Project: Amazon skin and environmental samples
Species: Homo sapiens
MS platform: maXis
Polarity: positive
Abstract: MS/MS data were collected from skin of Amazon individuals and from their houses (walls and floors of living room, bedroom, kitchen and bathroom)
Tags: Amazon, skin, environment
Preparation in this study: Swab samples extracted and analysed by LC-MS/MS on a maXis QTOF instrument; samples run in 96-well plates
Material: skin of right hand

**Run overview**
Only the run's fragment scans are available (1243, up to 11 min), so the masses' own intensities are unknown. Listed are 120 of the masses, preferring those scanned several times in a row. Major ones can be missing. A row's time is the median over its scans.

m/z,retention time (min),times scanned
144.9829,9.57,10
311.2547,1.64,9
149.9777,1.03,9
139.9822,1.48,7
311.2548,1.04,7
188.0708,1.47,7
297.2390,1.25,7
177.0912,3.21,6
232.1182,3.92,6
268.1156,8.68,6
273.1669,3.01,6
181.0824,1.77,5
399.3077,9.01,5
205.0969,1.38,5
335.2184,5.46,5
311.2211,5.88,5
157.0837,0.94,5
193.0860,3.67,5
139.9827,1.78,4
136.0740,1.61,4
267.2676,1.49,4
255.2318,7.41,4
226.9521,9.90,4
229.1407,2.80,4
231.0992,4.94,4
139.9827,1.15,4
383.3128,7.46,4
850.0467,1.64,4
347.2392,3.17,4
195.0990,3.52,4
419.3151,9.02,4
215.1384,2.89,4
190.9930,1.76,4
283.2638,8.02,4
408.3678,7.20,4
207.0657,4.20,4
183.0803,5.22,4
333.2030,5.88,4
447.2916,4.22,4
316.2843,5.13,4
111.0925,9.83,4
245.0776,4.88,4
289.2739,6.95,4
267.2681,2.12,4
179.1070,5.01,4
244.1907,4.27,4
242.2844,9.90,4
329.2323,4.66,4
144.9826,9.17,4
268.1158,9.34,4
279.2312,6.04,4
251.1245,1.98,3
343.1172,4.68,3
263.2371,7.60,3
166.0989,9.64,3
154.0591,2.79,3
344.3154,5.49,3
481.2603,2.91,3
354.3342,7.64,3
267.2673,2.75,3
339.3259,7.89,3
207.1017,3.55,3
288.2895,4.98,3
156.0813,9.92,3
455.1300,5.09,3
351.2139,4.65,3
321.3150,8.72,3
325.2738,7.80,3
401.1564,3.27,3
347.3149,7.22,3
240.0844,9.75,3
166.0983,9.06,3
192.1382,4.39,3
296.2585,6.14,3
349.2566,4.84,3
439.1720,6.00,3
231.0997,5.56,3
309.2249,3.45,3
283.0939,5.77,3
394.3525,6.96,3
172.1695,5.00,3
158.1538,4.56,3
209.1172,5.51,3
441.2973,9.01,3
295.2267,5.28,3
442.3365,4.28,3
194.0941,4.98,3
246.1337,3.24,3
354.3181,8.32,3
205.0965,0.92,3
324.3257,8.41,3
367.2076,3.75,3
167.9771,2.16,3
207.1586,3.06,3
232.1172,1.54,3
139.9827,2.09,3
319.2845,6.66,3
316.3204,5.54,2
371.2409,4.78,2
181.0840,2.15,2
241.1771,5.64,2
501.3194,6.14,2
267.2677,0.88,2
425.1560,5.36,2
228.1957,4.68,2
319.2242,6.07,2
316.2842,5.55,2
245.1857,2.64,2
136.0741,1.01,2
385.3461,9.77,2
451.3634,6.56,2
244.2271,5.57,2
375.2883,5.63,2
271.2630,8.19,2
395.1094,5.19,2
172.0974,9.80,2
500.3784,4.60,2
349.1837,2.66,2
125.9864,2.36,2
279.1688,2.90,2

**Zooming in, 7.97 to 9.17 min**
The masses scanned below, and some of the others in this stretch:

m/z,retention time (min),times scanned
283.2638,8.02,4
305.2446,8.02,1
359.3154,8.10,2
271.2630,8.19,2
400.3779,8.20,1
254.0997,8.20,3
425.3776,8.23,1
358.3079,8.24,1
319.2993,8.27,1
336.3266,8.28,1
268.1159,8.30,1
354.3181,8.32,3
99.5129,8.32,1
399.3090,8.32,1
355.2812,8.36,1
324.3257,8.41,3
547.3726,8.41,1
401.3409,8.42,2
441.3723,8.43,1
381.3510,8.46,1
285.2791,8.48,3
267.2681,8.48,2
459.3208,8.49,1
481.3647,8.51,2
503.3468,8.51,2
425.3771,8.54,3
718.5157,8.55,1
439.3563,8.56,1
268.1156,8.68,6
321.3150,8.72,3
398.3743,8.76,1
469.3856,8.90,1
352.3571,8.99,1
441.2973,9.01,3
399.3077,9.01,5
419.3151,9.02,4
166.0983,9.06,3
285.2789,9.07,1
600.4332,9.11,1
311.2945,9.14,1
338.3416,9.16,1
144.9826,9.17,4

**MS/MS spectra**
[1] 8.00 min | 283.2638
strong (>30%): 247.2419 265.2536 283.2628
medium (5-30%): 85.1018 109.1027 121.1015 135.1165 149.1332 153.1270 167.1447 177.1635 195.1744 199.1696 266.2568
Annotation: Ion formula C18H35O2+; adduct and structure open.
Annotated peaks:
85.1018 C6H13+
121.1015 C9H13+
135.1165 C10H15+
149.1332 C11H17+
153.1270 C10H17O+
195.1744 C13H23O+ (C5H12O lost)
199.1696 C12H23O2+ (C6H12 lost)
247.2419 C18H31+ (2 H2O lost)
265.2536 C18H33O+ (H2O lost)
283.2628 C18H35O2+ (precursor)

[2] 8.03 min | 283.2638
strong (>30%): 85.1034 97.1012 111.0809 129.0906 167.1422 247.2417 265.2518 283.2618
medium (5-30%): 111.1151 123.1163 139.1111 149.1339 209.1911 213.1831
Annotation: Ion formula C18H35O2+; adduct and structure open.
Annotated peaks:
97.1012 C7H13+
111.0809 C7H11O+
123.1163 C9H15+
129.0906 C7H13O2+
139.1111 C9H15O+
167.1422 C11H19O+
209.1911 C14H25O+ (C4H10O lost)
247.2417 C18H31+ (2 H2O lost)
265.2518 C18H33O+ (H2O lost)
283.2618 C18H35O2+ (precursor)

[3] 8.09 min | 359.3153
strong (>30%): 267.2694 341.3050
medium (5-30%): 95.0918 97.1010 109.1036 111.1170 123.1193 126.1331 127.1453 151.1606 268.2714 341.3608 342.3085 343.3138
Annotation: Likely the lipid MG 18:0 (C21H42O4, [M+H]+).
Annotated peaks:
97.1010 C7H13+
111.1170 C8H15+
267.2694 C18H35O+ (C3H8O3 lost)
341.3050 C21H41O3+ (H2O lost)

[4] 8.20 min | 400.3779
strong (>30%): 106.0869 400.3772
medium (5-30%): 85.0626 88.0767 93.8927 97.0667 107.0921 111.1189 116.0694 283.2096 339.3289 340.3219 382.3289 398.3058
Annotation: Ion formula probably C24H50NO3+.
Annotated peaks:
88.0767 C4H10NO+
106.0869 C4H12NO2+
340.3219 C21H42NO2+ (C3H8O lost)
400.3772 C24H50NO3+ (precursor)

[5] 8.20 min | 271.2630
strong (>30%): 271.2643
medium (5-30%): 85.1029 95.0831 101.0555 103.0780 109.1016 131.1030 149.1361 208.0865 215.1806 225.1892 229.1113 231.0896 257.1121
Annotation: Ion C17H35O2+, likely [M+H]+ of C17H34O2; structure open. Some main peaks are unassigned, so the spectrum may be mixed.

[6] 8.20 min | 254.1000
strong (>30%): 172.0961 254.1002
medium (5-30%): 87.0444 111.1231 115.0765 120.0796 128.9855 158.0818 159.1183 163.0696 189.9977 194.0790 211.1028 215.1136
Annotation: Ion formula probably C10H17NNaO5+.
Possible structures for C10H17NO5 [M+Na]+ (probability):
0.46 2-[acetyl(2-acetyloxyethyl)amino]ethyl acetate, CC(=O)OCCN(CCOC(C)=O)C(C)=O
0.54 something else
Annotated peaks:
87.0444 C4H7O2+
158.0818 C7H12NO3+ (C3H5NaO2 lost)
172.0961 C8H14NO3+ (C2H3NaO2 lost)
194.0790 C8H13NNaO3+ (C2H4O2 lost)
254.1002 C10H17NNaO5+ (precursor)

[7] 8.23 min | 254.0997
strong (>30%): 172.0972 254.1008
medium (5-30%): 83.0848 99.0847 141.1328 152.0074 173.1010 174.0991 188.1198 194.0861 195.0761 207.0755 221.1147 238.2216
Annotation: Ion formula probably C10H17NNaO5+. This scan alone may not settle the call.

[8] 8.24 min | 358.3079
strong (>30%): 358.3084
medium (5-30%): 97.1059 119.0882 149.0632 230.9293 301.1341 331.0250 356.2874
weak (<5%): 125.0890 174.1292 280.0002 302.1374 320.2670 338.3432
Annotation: Ion formula probably C22H41NNaO+. This ion alone may not settle the call.

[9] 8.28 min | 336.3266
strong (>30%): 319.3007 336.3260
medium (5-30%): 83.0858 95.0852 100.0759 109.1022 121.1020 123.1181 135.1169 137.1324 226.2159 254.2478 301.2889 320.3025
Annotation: Ion formula probably C22H42NO+.
Annotated peaks:
83.0858 C6H11+
95.0852 C7H11+
100.0759 C5H10NO+
109.1022 C8H13+
121.1020 C9H13+
135.1169 C10H15+
137.1324 C10H17+
226.2159 C14H28NO+
254.2478 C16H32NO+ (C6H10 lost)
301.2889 C22H37+ (H2O + NH3 lost)
319.3007 C22H39O+ (NH3 lost)
336.3260 C22H42NO+ (precursor)

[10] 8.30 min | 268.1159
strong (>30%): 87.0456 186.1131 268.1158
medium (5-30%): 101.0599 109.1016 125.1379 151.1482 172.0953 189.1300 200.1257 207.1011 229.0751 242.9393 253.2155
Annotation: Ion formula probably C11H19NNaO5+.

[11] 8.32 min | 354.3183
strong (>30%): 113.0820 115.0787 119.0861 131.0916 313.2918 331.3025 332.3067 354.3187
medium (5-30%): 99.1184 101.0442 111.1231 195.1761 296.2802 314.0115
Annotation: Fragments with one fitting formula: 119.0861 C9H11+.

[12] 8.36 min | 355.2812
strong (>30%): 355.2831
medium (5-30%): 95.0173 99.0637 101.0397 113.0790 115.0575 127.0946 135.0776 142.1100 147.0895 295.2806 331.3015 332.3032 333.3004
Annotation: Fragments with one fitting formula: 101.0397 C8H5+.

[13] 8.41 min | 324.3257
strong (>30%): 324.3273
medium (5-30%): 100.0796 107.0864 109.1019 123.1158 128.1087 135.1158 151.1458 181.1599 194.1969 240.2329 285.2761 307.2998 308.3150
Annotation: Ion formula probably C21H42NO+.

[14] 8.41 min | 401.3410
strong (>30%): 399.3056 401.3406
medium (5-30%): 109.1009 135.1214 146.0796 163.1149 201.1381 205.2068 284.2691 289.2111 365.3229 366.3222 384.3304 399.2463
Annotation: Ion formula probably C27H45O2+.

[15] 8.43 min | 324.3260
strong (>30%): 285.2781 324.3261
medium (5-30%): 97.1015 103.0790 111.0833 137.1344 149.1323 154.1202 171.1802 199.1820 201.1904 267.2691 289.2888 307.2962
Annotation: Ion formula probably C21H42NO+.

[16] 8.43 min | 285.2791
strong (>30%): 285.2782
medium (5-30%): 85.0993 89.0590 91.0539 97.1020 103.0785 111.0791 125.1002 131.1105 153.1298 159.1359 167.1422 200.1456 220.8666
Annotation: Tentatively the lipid FA 17:0 methyl ester (C18H36O2, [M+H]+).

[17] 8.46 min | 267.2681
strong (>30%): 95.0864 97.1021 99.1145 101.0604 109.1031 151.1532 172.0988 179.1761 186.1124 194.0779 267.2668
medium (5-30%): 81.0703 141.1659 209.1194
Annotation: Ion formula C18H35O+; adduct and structure open. Some main peaks are unassigned, so the spectrum may be mixed.

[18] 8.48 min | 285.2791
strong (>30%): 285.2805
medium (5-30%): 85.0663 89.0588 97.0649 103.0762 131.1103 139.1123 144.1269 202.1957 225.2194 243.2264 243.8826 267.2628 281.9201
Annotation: Ion formula C18H37O2+; adduct and structure open.

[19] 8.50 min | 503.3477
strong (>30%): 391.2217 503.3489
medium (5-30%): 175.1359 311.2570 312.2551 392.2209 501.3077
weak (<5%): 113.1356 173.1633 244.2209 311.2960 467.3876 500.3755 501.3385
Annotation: Formula candidates: C29H47N2O5+ 0.08.

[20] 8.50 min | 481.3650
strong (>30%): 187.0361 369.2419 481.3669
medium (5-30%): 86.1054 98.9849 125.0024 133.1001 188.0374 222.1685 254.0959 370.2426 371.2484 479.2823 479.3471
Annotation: Formula candidates: C25H54O6P+ 0.33.

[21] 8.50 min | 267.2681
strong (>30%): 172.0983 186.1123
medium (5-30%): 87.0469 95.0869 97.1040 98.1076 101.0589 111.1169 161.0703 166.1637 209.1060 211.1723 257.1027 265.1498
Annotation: Ion C18H35O+, likely [M+H]+ of C18H34O; structure open. Some main peaks are unassigned, so the spectrum may be mixed.

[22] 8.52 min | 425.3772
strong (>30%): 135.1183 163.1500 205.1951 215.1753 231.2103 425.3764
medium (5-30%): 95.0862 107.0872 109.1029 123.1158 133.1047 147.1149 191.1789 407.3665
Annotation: Ion formula probably C30H49O+. This scan alone may not settle the call. Some main peaks are unassigned, so the spectrum may be mixed.

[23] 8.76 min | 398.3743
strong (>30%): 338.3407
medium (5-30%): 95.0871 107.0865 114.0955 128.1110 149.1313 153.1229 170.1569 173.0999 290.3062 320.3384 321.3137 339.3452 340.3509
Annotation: Fragments with one fitting formula: 107.0865 C8H11+. Formula candidates: C23H48N3O2+ 0.11.

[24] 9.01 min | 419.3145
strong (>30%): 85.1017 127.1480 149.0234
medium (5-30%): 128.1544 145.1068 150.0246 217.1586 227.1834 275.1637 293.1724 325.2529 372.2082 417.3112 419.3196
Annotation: Ion formula C26H43O4+; adduct and structure open. Class: Benzene and substituted derivatives.
Possible structures for C26H42O4 [M+H]+ (probability):
0.10 Diisononyl phthalate, CC(C)CCCCCCOC(=O)c1ccccc1C(=O)OCCCCCCC(C)C
0.03 Octyl decyl phthalate, CCCCCCCCCCOC(=O)c1ccccc1C(=O)OCCCCCCCC
0.03 Bis(3,5,5-trimethylhexyl) phthalate, CC(CCOC(=O)c1ccccc1C(=O)OCCC(C)CC(C)(C)C)CC(C)(C)C
0.84 something else
Annotated peaks:
85.1017 C6H13+
127.1480 C9H19+
149.0234 C8H5O3+
217.1586 C15H21O+
275.1637 C17H23O3+
325.2529 C23H33O+
419.3196 C26H43O4+ (precursor)

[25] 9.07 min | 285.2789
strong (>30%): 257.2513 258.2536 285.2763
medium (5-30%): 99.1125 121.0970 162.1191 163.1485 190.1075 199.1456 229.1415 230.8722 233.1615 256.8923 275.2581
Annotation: Unknown.

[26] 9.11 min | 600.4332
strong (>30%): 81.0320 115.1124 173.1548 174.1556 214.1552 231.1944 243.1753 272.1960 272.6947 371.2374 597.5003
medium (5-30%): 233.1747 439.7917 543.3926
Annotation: Fragments with one fitting formula: 115.1124 C7H15O+.

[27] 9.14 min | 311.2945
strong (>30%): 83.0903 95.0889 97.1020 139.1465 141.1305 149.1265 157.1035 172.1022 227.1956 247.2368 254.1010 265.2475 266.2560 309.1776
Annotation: Ion formula C20H39O2+; adduct and structure open. Some main peaks are unassigned, so the spectrum may be mixed.

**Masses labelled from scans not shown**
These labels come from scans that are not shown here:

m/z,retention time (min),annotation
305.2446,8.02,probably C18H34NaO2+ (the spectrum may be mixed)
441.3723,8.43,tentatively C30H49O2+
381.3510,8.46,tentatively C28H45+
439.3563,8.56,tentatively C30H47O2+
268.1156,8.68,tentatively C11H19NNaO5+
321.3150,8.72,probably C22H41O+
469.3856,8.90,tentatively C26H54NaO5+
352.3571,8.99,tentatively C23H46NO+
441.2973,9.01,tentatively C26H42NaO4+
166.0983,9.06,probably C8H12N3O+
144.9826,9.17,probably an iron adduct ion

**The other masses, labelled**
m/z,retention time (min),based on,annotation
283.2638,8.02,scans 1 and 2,C18H35O2+
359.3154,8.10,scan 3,"likely MG 18:0, C21H42O4 [M+H]+"
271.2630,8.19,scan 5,probably C17H34O2 [M+H]+ (the spectrum may be mixed)
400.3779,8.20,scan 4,tentatively C24H50NO3+
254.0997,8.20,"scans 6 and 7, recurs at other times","tentatively C10H17NNaO5+ (perhaps background, or a peak's tail)"
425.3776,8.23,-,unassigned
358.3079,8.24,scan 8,tentatively C22H41NNaO+
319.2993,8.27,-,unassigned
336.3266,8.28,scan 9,tentatively C22H42NO+
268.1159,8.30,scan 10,tentatively C11H19NNaO5+
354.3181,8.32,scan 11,unassigned
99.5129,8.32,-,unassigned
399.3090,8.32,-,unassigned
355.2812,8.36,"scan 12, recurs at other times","unassigned (perhaps background, or a peak's tail)"
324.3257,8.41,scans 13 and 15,tentatively C21H42NO+
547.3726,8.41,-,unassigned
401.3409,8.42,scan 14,tentatively C27H45O2+
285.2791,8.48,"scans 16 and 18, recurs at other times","tentatively FA 17:0 methyl ester, C18H36O2 [M+H]+ (perhaps background, or a peak's tail)"
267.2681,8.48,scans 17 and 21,probably C18H34O [M+H]+ (the spectrum may be mixed)
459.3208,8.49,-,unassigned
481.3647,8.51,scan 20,unassigned
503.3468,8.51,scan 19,unassigned
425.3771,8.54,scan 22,tentatively C30H49O+ (the spectrum may be mixed)
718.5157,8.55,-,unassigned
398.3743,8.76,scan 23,unassigned
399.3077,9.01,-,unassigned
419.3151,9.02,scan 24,C26H43O4+
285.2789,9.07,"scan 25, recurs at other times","unassigned (perhaps background, or a peak's tail)"
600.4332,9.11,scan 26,unassigned
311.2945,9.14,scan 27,probably C20H39O2+ (the spectrum may be mixed)
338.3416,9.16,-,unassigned